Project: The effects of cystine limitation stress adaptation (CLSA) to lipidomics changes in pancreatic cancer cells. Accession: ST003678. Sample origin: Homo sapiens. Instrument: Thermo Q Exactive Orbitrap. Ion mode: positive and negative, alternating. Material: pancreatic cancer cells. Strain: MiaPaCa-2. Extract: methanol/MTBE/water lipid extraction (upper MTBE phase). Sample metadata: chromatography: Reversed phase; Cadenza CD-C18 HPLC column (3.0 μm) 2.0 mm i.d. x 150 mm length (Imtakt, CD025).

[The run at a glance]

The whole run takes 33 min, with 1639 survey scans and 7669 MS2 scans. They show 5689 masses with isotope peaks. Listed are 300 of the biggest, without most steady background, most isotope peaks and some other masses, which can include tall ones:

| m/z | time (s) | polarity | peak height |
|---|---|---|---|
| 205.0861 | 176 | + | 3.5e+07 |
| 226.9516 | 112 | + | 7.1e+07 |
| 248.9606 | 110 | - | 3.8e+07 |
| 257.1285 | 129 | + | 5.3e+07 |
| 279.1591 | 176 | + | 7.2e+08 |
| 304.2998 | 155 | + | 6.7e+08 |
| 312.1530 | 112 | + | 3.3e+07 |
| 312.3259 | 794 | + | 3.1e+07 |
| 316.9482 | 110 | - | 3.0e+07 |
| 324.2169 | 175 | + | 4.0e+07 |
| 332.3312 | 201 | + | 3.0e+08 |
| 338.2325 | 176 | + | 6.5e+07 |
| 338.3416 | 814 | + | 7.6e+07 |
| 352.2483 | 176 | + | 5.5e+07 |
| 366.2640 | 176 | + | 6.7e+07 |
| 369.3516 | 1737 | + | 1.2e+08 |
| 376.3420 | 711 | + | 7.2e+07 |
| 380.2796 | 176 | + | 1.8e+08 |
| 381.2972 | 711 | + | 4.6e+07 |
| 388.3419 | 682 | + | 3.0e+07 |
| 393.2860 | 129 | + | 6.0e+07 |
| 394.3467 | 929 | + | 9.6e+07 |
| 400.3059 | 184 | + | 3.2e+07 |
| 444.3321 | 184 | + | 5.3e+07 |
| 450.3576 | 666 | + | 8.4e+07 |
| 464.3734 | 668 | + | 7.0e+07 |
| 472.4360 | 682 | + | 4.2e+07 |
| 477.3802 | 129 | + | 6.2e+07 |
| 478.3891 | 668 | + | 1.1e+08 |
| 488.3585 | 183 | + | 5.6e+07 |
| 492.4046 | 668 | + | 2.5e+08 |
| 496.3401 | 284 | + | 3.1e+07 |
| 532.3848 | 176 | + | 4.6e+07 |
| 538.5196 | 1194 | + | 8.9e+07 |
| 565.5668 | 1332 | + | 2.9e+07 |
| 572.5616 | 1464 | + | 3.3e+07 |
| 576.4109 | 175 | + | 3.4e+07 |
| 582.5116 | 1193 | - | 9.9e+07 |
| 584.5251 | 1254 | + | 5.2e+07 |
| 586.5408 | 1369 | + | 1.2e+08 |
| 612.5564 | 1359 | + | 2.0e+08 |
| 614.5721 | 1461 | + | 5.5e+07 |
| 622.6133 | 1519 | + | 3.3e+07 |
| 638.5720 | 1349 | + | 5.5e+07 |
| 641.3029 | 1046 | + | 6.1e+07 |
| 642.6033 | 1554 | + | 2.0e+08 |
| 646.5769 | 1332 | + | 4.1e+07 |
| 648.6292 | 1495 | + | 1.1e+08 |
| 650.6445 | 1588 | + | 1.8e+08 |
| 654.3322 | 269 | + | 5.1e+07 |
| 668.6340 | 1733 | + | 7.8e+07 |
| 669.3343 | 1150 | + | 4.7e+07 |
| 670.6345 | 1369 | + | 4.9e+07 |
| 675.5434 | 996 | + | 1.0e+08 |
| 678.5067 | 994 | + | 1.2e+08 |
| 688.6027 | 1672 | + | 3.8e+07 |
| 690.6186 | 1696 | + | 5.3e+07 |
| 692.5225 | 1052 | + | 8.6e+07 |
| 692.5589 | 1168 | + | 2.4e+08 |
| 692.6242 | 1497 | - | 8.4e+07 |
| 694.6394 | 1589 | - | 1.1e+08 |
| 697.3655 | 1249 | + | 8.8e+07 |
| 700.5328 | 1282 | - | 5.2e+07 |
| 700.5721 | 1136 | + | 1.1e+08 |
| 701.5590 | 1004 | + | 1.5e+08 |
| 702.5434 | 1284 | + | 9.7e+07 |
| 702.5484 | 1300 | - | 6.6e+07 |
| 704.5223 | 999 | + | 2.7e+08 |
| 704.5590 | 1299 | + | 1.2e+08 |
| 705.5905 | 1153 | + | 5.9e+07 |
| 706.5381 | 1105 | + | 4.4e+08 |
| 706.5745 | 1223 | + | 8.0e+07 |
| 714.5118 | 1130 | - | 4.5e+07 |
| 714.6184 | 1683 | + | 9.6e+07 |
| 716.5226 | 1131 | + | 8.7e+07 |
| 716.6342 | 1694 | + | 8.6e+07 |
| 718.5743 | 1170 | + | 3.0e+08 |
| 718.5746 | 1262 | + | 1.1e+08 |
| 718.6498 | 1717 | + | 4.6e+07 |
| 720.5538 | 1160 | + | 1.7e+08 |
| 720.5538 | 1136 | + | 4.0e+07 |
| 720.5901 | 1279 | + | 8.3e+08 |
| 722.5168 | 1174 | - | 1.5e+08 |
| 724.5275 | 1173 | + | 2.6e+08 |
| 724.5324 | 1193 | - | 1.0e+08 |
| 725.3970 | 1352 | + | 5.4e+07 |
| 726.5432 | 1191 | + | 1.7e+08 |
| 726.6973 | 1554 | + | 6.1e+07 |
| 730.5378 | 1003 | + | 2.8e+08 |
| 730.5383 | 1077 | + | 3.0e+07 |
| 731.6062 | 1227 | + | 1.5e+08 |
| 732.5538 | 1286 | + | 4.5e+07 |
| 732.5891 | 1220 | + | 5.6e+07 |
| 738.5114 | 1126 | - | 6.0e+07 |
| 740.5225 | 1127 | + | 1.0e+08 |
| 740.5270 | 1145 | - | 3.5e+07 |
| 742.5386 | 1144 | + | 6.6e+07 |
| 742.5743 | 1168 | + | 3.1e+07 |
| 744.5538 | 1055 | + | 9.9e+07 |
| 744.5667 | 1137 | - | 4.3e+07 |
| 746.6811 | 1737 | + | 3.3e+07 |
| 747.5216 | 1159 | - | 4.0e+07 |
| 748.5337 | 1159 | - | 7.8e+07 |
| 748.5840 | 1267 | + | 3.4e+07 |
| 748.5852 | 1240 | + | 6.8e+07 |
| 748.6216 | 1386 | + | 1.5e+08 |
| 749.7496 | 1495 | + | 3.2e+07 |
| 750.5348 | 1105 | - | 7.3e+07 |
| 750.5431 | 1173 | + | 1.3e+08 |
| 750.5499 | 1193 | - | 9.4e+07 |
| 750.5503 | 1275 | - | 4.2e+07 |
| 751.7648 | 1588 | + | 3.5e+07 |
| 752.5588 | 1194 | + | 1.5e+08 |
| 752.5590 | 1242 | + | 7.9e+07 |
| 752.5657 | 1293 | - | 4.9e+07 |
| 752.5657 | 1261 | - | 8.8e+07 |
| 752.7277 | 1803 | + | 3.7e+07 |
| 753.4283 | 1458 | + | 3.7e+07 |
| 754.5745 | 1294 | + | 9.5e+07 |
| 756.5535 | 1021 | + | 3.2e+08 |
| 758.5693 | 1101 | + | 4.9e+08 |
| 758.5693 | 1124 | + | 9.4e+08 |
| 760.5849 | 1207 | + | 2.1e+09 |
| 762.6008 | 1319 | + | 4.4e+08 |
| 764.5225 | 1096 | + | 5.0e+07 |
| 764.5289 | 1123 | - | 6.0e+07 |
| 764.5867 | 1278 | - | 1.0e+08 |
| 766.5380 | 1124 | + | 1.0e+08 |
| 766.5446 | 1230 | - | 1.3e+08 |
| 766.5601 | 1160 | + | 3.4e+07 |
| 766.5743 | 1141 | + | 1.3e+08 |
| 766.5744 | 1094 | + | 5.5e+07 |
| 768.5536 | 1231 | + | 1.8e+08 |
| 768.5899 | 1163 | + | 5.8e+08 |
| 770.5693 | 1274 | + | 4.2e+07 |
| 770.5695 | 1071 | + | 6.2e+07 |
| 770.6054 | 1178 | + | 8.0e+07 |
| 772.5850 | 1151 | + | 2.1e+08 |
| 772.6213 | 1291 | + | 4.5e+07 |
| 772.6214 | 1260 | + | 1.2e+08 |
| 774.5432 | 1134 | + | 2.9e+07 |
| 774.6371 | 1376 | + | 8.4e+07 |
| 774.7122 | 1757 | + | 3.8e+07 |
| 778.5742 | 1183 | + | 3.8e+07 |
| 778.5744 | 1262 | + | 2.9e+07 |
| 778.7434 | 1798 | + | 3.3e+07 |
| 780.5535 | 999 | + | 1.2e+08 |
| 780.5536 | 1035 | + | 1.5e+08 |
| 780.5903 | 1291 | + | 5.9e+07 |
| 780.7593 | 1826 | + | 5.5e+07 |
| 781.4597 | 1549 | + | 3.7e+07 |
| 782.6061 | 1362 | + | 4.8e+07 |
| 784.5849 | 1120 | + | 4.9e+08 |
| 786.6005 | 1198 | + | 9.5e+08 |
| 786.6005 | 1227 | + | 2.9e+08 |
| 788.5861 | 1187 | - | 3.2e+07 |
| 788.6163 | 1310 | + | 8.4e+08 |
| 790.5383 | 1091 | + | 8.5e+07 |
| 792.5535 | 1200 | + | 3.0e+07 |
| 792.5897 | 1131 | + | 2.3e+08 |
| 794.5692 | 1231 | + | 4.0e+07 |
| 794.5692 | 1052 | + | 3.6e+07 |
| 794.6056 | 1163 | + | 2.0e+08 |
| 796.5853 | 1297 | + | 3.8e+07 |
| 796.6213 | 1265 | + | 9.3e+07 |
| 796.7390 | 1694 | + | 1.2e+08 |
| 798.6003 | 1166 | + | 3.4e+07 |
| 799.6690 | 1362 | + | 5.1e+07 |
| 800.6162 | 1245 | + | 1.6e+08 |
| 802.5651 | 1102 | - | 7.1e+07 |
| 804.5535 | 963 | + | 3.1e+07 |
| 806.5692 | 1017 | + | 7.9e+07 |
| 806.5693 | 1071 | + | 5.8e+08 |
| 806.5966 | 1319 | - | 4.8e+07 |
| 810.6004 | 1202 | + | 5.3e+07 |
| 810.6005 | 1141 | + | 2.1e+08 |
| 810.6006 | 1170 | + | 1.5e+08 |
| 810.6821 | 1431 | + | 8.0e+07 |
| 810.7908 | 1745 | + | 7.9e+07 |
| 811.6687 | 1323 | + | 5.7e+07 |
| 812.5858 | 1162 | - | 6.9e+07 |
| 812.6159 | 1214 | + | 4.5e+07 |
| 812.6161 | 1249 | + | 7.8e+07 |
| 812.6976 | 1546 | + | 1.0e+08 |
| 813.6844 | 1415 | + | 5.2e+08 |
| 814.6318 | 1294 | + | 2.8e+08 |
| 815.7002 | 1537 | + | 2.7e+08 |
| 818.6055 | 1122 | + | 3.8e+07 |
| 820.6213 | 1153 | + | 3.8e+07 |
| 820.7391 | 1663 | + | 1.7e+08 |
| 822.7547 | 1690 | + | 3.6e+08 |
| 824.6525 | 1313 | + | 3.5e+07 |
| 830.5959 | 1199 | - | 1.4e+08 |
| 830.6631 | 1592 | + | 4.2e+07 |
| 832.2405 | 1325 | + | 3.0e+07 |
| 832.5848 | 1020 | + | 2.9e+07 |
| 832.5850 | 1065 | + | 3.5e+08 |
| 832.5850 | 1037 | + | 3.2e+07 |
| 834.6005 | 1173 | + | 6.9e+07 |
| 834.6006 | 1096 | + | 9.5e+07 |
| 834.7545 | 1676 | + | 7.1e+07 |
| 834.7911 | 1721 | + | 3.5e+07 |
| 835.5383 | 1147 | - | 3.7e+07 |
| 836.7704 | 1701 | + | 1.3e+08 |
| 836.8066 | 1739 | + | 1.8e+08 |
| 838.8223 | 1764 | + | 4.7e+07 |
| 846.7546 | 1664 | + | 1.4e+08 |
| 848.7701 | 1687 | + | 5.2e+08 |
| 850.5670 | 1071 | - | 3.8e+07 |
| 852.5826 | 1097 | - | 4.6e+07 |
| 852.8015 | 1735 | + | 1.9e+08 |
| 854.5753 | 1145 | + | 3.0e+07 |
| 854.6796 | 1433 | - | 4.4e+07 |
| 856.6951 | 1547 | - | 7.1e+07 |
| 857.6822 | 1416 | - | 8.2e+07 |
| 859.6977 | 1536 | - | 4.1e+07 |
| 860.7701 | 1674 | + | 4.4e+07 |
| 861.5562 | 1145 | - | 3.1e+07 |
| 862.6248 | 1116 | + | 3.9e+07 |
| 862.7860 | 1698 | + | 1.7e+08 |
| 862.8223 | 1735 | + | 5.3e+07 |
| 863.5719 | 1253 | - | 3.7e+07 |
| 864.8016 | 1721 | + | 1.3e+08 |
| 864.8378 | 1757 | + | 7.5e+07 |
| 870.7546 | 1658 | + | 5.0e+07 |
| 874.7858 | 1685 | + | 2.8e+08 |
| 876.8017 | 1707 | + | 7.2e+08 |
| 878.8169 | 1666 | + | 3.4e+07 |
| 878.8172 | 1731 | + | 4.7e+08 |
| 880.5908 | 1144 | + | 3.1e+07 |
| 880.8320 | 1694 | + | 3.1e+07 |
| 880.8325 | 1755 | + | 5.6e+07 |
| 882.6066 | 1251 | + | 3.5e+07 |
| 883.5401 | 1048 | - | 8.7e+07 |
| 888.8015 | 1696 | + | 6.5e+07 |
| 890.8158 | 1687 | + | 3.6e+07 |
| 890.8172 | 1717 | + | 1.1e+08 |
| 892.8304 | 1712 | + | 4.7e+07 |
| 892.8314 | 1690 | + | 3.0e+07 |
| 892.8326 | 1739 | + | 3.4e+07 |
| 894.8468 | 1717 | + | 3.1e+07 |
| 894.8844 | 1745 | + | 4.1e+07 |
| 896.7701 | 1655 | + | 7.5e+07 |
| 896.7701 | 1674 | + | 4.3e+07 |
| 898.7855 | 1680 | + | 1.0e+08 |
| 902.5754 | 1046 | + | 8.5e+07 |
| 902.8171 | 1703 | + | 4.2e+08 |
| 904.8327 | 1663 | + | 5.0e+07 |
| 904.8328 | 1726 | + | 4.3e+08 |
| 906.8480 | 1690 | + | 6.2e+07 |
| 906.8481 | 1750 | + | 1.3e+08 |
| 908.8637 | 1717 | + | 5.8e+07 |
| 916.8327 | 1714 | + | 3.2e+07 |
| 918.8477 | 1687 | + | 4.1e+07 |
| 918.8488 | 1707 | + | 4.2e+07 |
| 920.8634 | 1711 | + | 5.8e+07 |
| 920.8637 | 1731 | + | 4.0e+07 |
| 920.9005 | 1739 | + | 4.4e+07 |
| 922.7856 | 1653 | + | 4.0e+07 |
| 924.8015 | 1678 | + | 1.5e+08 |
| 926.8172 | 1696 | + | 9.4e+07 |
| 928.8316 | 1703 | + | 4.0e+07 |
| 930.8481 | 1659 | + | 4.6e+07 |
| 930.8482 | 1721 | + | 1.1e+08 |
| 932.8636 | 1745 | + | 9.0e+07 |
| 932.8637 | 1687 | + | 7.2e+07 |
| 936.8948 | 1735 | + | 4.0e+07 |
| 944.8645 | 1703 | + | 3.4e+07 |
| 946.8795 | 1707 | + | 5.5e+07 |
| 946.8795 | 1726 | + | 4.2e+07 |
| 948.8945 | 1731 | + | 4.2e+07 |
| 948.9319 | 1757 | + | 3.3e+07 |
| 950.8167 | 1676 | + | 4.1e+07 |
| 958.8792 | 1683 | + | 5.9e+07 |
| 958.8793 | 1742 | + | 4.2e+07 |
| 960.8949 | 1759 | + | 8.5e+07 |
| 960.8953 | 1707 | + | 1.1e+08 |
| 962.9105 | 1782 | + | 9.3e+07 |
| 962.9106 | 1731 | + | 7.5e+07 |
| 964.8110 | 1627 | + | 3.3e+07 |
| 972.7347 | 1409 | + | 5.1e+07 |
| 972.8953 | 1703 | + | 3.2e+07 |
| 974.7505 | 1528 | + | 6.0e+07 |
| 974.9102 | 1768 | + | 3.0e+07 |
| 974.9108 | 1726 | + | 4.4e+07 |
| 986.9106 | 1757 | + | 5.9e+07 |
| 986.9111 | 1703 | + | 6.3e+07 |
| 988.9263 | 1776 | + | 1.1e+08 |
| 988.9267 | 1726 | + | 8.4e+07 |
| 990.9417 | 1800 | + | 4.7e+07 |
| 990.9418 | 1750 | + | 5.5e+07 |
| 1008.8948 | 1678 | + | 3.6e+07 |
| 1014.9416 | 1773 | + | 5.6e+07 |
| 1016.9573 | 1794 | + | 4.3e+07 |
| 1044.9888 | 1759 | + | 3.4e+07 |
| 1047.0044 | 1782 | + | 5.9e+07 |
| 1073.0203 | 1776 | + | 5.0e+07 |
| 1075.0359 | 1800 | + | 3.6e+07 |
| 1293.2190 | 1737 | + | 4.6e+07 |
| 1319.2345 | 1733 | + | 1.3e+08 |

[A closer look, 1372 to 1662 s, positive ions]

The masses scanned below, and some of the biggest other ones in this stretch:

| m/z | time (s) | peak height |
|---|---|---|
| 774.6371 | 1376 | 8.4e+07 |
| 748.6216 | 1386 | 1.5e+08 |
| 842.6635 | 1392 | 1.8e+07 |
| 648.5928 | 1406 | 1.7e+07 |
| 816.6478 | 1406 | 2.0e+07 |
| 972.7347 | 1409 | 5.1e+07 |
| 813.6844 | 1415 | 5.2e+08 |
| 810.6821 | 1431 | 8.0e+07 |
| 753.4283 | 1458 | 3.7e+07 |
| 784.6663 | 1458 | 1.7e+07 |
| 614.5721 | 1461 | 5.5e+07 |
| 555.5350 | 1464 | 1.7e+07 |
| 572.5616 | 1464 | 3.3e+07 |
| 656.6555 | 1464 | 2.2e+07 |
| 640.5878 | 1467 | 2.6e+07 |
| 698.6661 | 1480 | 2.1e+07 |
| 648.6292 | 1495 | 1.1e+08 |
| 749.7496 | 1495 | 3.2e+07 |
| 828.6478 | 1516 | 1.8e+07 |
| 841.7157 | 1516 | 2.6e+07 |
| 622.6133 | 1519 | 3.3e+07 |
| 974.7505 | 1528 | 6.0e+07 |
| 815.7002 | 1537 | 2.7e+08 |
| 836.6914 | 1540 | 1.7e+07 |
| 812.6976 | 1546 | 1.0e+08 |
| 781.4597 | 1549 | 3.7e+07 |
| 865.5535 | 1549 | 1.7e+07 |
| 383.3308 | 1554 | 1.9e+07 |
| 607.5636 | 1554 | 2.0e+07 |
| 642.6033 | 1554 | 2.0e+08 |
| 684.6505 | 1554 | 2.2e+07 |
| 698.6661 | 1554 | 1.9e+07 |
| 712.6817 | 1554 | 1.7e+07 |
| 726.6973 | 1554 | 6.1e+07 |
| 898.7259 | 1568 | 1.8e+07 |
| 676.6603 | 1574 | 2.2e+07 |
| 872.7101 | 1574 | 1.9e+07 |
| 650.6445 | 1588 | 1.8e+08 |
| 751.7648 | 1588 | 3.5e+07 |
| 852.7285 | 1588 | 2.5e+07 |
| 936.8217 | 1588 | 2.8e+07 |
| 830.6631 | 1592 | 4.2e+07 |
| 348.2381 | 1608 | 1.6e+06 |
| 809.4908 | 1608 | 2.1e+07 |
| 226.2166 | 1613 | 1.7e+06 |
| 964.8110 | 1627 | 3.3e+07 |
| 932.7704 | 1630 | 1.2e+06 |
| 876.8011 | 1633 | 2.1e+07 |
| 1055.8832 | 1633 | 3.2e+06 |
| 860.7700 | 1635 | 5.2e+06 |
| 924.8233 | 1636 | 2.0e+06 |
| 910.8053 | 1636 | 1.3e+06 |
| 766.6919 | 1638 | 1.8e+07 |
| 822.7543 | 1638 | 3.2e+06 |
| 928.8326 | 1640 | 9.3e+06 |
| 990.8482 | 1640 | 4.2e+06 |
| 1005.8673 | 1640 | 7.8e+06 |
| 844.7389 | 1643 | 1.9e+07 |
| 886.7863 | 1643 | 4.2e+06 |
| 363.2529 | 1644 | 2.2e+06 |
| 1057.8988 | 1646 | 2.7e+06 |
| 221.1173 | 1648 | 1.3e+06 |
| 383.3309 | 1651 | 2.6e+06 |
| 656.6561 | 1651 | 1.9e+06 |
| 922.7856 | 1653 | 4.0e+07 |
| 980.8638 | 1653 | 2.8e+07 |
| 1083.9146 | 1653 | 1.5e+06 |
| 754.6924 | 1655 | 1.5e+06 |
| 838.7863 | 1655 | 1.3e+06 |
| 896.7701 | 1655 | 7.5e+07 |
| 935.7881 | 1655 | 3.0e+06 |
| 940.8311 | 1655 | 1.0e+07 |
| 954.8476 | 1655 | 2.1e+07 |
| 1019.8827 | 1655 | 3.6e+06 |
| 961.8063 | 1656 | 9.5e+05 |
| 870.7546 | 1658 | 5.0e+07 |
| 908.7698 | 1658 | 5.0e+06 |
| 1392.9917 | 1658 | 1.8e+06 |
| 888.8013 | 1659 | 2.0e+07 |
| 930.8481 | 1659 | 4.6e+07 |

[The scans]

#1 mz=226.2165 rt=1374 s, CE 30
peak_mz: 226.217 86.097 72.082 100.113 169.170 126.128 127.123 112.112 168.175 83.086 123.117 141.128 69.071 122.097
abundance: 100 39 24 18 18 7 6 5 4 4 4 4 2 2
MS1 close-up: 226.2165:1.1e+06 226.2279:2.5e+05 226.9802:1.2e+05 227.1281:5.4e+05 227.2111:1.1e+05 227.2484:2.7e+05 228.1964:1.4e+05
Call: C14H28NO+; most likely C14H27NO as [M+H]+. No structure assigned.
Peak assignments:
- 69.071 C5H9+
- 72.082 C4H10N+
- 83.086 C6H11+
- 86.097 C5H12N+
- 100.113 C6H14N+
- 112.112 C7H14N+
- 122.097 C8H12N+
- 123.117 C9H15+
- 126.128 C8H16N+
- 141.128 C9H17O+ (C5H11N lost)
- 168.175 C11H22N+ (C3H6O lost)
- 226.217 C14H28NO+ precursor

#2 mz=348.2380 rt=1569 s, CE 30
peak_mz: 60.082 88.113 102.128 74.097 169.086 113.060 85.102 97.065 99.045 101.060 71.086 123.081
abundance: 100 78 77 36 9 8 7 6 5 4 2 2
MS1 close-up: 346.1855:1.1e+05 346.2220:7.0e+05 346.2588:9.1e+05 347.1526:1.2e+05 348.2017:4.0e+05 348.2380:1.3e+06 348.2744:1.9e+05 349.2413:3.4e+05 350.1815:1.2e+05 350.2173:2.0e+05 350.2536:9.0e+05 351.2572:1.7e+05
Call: Ion formula probably C17H34NO6+.
Peak assignments:
- 85.102 C6H13+
- 97.065 C6H9O+
- 99.045 C5H7O2+
- 101.060 C5H9O2+
- 113.060 C6H9O2+
- 169.086 C9H13O3+

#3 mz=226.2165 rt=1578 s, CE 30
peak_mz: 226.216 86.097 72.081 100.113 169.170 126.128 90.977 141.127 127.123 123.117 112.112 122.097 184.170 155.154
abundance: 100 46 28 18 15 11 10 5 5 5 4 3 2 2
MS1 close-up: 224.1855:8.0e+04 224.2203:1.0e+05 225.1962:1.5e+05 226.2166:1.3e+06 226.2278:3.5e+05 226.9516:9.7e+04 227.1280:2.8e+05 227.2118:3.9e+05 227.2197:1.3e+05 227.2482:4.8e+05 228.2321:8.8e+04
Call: C14H28NO+; most likely C14H27NO as [M+H]+. No structure assigned.
Peak assignments:
- 72.081 C4H10N+
- 86.097 C5H12N+
- 100.113 C6H14N+
- 112.112 C7H14N+
- 122.097 C8H12N+
- 123.117 C9H15+
- 126.128 C8H16N+
- 141.127 C9H17O+ (C5H11N lost)
- 184.170 C11H22NO+ (C3H6 lost)
- 226.216 C14H28NO+ precursor

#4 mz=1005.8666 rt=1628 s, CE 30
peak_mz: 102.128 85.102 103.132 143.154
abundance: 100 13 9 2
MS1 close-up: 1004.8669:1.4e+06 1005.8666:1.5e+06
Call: Ion formula probably C65H114NO6+. The selected precursor is its M+1 isotope peak.

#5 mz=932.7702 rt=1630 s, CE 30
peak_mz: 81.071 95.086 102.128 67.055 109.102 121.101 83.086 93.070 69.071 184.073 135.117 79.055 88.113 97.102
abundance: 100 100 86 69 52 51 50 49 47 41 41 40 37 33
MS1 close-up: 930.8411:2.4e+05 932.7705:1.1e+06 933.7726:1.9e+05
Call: The ion is best explained as C60H102NO6+.
Peak assignments:
- 67.055 C5H7+
- 69.071 C5H9+
- 79.055 C6H7+
- 81.071 C6H9+
- 83.086 C6H11+
- 88.113 C5H14N+
- 93.070 C7H9+
- 95.086 C7H11+
- 97.102 C7H13+
- 102.128 C6H16N+
- 109.102 C8H13+
- 121.101 C9H13+
- 135.117 C10H15+

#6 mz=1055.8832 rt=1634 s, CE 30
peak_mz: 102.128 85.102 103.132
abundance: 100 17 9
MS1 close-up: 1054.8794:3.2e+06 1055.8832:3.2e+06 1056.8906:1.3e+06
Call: By mass alone: 102.128 C6H16N+, 85.102 C6H13+. No formula scored well. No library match.

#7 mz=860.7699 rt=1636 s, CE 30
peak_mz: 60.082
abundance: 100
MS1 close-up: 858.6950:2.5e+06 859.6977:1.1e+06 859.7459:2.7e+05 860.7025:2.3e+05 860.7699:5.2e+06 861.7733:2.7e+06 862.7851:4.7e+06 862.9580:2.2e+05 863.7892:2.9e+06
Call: Ion formula probably C54H102NO6+.

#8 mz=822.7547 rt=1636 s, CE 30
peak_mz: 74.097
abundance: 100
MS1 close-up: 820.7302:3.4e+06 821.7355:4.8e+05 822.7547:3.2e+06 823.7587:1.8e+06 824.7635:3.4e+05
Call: Ion formula probably C51H100NO6+.
Peak assignments:
- 74.097 C4H12N+

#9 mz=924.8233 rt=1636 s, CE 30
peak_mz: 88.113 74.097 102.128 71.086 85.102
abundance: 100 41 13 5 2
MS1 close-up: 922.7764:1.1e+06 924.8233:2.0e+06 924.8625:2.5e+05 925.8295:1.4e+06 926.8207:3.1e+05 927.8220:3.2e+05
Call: By mass alone: 102.128 C6H16N+, 88.113 C5H14N+, 74.097 C4H12N+. No formula scored well. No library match.

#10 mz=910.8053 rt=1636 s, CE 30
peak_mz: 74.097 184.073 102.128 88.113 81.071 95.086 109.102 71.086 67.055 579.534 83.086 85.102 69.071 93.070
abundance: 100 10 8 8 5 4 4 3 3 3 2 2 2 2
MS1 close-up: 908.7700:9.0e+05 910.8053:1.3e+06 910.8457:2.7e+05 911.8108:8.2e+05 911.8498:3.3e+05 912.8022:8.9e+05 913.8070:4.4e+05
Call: By mass alone: 102.128 C6H16N+, 88.113 C5H14N+, 74.097 C4H12N+. No formula scored well. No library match.

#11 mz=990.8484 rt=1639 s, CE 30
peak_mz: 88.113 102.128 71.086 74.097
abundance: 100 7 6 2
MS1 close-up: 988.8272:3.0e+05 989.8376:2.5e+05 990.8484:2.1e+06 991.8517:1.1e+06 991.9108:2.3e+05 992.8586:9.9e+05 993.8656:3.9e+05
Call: Ion formula probably C64H112NO6+.
Peak assignments:
- 71.086 C5H11+

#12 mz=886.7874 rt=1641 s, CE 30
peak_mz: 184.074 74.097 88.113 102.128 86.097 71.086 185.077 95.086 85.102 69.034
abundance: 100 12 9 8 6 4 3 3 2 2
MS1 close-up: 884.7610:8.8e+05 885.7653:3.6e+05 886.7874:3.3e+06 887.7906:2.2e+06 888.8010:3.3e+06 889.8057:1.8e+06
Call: By mass alone: 102.128 C6H16N+, 88.113 C5H14N+, 86.097 C5H12N+, 74.097 C4H12N+. No formula scored well. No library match.

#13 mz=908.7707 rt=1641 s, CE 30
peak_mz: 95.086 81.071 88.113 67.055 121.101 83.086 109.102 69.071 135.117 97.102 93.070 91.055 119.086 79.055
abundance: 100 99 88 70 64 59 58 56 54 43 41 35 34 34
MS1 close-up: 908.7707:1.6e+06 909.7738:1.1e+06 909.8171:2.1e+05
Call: The ion is C58H102NO6+. A better scan would help confirm this.
Peak assignments:
- 67.055 C5H7+
- 69.071 C5H9+
- 79.055 C6H7+
- 81.071 C6H9+
- 83.086 C6H11+
- 91.055 C7H7+
- 93.070 C7H9+
- 95.086 C7H11+
- 97.102 C7H13+
- 109.102 C8H13+
- 119.086 C9H11+
- 121.101 C9H13+
- 135.117 C10H15+

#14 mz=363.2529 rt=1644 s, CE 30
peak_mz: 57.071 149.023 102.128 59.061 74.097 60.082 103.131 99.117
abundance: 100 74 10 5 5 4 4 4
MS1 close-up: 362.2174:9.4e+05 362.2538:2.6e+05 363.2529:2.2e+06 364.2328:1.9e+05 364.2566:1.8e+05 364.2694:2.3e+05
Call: [M+H]+ of C22H34O4; a weak lead is Diheptyl phthalate, CCCCCCCOC(=O)c1ccccc1C(=O)OCCCCCCC or something close to it.
Peak assignments:
- 57.071 C4H9+
- 99.117 C7H15+
- 149.023 C8H5O3+

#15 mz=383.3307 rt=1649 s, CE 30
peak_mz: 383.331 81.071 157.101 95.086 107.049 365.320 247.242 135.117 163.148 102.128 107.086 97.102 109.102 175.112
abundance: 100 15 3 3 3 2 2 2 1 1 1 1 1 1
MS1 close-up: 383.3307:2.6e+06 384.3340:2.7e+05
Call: [M+H]+ of C27H42O; a weak lead is 3,5-cholestadien-7-one, CC(C)CCCC(C)C1CCC2C3C(=O)C=C4C=CCCC4(C)C3CCC12C or something close to it.
Peak assignments:
- 81.071 C6H9+
- 95.086 C7H11+
- 97.102 C7H13+
- 107.049 C7H7O+
- 107.086 C8H11+
- 109.102 C8H13+
- 135.117 C10H15+
- 157.101 C12H13+
- 163.148 C12H19+
- 175.112 C12H15O+
- 247.242 C18H31+
- 365.320 C27H41+ (H2O lost)
- 383.331 C27H43O+ precursor
Structure candidates, most likely first:
- 3,5-cholestadien-7-one, CC(C)CCCC(C)C1CCC2C3C(=O)C=C4C=CCCC4(C)C3CCC12C as [M+H]+ (0.31)
- CC(C)CCCC(C)C1CCC2C3=CC=C4CC(=O)CCC4(C)C3CCC21C as [M+H]+ (0.13)
- 7-Oxocholesterol, CC(C)CCCC(C)C1CCC2C3C(=O)C=C4CC(O)CCC4(C)C3CCC12C as [M+H-H2O]+ (0.04)
- CC(C)CCCC(C)C1CCC2C3C(C=O)=C4C=CCCC4(C)C3CCC12C as [M+H]+ (0.04)
- not listed (0.48)

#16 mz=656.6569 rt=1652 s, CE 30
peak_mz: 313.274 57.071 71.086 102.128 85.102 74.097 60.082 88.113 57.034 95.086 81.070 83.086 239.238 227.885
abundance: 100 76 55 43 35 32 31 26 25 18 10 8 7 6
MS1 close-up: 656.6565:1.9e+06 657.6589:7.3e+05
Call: The ion is C41H86NO4+.
Peak assignments:
- 57.034 C3H5O+
- 57.071 C4H9+
- 71.086 C5H11+
- 81.070 C6H9+
- 83.086 C6H11+
- 85.102 C6H13+
- 95.086 C7H11+
- 239.238 C16H31O+
- 313.274 C19H37O3+

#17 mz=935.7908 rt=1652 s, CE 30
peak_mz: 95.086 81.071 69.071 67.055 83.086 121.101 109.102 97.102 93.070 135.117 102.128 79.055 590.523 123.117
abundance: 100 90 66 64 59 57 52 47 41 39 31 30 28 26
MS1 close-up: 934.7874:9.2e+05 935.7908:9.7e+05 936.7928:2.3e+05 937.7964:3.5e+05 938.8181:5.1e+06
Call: The ion is C60H104NO6+. Class: Glycerolipids. The selected precursor is its M+1 isotope peak.

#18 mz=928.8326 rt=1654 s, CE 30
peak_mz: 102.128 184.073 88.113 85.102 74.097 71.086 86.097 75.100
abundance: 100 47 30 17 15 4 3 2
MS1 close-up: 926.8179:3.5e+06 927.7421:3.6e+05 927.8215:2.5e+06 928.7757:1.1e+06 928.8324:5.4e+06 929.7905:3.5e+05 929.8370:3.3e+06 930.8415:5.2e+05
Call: By mass alone: 102.128 C6H16N+, 88.113 C5H14N+, 85.102 C6H13+, 74.097 C4H12N+. No formula scored well. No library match.

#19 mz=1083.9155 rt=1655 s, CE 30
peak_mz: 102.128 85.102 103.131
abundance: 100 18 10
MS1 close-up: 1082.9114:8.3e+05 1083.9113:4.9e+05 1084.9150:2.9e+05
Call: By mass alone: 102.128 C6H16N+, 85.102 C6H13+. No formula scored well. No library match.

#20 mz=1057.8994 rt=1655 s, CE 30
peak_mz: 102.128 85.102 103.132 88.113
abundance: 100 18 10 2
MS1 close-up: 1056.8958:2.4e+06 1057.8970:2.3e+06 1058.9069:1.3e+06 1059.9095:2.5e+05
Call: By mass alone: 102.128 C6H16N+, 85.102 C6H13+. No formula scored well. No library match.

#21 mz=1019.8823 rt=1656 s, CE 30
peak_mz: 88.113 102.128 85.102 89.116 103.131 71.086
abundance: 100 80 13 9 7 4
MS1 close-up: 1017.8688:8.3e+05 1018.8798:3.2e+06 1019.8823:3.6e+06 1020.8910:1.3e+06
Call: By mass alone: 102.128 C6H16N+, 88.113 C5H14N+, 85.102 C6H13+. No formula scored well. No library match.

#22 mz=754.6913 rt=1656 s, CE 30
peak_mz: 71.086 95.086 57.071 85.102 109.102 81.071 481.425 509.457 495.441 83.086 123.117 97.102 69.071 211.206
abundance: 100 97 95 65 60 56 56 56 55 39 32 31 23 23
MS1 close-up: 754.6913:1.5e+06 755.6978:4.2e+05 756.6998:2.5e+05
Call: The ion is C46H92NO6+.
Peak assignments:
- 57.071 C4H9+
- 69.071 C5H9+
- 71.086 C5H11+
- 81.071 C6H9+
- 83.086 C6H11+
- 85.102 C6H13+
- 95.086 C7H11+
- 97.102 C7H13+
- 109.102 C8H13+
- 123.117 C9H15+
- 211.206 C14H27O+
- 481.425 C30H57O4+
- 495.441 C31H59O4+
- 509.457 C32H61O4+

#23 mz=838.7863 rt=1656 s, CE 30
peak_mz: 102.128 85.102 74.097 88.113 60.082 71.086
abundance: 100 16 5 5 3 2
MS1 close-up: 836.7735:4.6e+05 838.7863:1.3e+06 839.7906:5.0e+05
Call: The ion is C52H104NO6+.
Peak assignments:
- 85.102 C6H13+

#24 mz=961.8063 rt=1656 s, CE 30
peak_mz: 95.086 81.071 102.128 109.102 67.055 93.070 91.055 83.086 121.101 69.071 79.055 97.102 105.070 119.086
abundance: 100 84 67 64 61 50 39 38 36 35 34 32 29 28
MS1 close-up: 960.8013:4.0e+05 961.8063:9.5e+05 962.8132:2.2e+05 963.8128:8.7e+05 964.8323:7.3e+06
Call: The ion is C62H106NO6+. The selected precursor is its M+1 isotope peak.

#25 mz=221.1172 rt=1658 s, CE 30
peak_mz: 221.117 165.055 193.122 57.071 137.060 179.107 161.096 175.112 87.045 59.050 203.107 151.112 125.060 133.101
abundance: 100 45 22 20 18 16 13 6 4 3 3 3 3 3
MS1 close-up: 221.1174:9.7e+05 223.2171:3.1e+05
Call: C13H17O3+; most likely C13H16O3 as [M+H]+. No structure assigned.
Peak assignments:
- 57.071 C4H9+
- 59.050 C3H7O+
- 87.045 C4H7O2+
- 125.060 C7H9O2+ (C6H8O lost)
- 133.101 C10H13+ (C3H4O3 lost)
- 137.060 C8H9O2+ (C5H8O lost)
- 151.112 C10H15O+ (C3H2O2 lost)
- 161.096 C11H13O+ (C2H4O2 lost)
- 165.055 C9H9O3+ (C4H8 lost)
- 175.112 C12H15O+ (CH2O2 lost)
- 179.107 C11H15O2+ (C2H2O lost)
- 193.122 C12H17O2+ (CO lost)
- 203.107 C13H15O2+ (H2O lost)
- 221.117 C13H17O3+ precursor

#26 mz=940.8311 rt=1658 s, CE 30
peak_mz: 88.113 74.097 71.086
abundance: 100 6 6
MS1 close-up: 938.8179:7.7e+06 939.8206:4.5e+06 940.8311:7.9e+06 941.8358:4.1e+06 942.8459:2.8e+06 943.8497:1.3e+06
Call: Ion formula probably C60H110NO6+.
Peak assignments:
- 71.086 C5H11+

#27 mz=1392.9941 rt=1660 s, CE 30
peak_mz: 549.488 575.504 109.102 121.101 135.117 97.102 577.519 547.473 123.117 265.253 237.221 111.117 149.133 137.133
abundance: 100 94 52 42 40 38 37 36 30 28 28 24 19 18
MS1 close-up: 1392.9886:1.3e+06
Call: The ion is C75H144NO17P2+.
Peak assignments:
- 97.102 C7H13+
- 109.102 C8H13+
- 111.117 C8H15+
- 121.101 C9H13+
- 123.117 C9H15+
- 135.117 C10H15+
- 137.133 C10H17+
- 149.133 C11H17+
- 237.221 C16H29O+
- 265.253 C18H33O+

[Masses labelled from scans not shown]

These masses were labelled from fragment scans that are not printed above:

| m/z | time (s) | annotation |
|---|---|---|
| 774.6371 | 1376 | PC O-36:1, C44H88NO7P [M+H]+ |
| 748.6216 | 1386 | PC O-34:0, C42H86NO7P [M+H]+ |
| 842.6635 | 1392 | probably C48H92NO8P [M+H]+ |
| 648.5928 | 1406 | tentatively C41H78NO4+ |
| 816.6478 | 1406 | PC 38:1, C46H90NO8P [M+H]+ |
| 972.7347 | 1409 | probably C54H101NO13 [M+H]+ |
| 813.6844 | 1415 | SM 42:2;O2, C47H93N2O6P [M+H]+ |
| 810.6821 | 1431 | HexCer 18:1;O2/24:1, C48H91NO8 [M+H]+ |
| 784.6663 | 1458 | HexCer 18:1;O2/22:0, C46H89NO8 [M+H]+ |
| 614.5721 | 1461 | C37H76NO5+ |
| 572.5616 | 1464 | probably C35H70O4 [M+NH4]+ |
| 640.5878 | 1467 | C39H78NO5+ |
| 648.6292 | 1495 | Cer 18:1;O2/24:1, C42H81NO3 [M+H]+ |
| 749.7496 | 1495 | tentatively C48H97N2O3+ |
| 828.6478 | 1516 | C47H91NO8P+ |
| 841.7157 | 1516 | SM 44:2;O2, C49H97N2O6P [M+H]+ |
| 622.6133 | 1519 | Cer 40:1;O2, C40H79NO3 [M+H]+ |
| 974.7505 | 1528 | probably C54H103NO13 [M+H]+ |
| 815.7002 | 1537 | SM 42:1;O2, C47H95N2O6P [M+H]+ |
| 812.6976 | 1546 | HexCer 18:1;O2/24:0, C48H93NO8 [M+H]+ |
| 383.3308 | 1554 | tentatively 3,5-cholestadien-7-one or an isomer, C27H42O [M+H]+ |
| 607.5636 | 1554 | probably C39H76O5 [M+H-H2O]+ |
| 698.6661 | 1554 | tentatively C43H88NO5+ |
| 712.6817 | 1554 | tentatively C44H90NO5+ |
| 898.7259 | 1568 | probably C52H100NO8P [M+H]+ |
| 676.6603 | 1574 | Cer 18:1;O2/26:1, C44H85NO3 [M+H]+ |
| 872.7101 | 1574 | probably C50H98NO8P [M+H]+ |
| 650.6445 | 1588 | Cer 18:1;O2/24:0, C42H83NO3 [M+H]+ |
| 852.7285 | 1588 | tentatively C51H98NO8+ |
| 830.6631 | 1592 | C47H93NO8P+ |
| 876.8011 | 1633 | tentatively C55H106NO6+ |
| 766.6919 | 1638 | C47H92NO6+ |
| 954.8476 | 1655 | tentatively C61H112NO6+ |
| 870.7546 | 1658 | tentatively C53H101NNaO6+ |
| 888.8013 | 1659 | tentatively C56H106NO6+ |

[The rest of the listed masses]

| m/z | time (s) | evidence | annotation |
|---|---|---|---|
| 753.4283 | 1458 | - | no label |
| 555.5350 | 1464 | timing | probably [M+H]+ of the molecule that gives 572.5616 (C35H70O4) |
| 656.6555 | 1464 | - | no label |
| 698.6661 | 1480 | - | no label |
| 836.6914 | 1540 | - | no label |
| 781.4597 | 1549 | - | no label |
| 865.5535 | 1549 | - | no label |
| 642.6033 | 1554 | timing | probably [M+NH4]+ of the molecule that gives 607.5636 (C39H76O5) |
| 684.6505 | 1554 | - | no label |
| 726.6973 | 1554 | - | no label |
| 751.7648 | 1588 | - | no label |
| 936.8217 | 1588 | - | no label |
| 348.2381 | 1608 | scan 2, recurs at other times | tentatively C17H34NO6+ (perhaps background, or a peak's tail) |
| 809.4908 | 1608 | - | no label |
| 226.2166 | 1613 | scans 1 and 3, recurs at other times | probably C14H27NO [M+H]+ (perhaps background, or a peak's tail) |
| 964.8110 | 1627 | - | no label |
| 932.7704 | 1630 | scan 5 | C60H102NO6+ |
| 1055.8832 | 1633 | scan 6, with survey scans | probably an isotope peak of 1054.8792 |
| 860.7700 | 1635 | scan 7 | tentatively C54H102NO6+ |
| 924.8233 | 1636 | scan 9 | no label |
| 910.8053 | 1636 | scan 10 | no label |
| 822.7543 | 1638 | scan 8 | tentatively C51H100NO6+ |
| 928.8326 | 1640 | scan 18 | no label |
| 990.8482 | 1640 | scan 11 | tentatively C64H112NO6+ |
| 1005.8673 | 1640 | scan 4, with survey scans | probably an isotope peak of 1004.8642 |
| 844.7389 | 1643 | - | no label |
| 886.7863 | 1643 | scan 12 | no label |
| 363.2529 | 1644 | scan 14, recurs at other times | tentatively Diheptyl phthalate or an isomer, C22H34O4 [M+H]+, usually a lab contaminant (perhaps background, or a peak's tail) |
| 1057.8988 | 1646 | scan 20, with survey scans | probably an isotope peak of 1056.8956 |
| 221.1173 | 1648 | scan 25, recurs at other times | probably C13H16O3 [M+H]+ (perhaps background, or a peak's tail) |
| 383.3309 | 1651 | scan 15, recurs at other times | tentatively 3,5-cholestadien-7-one or an isomer, C27H42O [M+H]+ (perhaps background, or a peak's tail) |
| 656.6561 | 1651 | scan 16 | C41H86NO4+ |
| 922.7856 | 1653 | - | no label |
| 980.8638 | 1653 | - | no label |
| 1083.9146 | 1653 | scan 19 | no label |
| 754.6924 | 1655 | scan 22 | C46H92NO6+ |
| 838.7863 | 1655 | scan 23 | C52H104NO6+ |
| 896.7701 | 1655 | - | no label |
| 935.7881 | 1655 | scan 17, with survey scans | probably an isotope peak of 934.7850 |
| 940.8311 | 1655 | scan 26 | tentatively C60H110NO6+ |
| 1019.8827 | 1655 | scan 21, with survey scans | probably an isotope peak of 1018.8791 |
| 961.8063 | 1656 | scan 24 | perhaps an isotope peak of C62H106NO6+ |
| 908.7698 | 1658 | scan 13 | probably C58H102NO6+ |
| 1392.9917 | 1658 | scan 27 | C75H144NO17P2+ |
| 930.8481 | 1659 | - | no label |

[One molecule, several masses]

- At 1464 s, 2 masses probably come from one molecule, C35H70O4: 572.5616 [M+NH4]+ and 555.5350 [M+H]+.
- At 1554 s, 2 masses probably come from one molecule, C39H76O5: 607.5636 [M+H-H2O]+ and 642.6033 [M+NH4]+.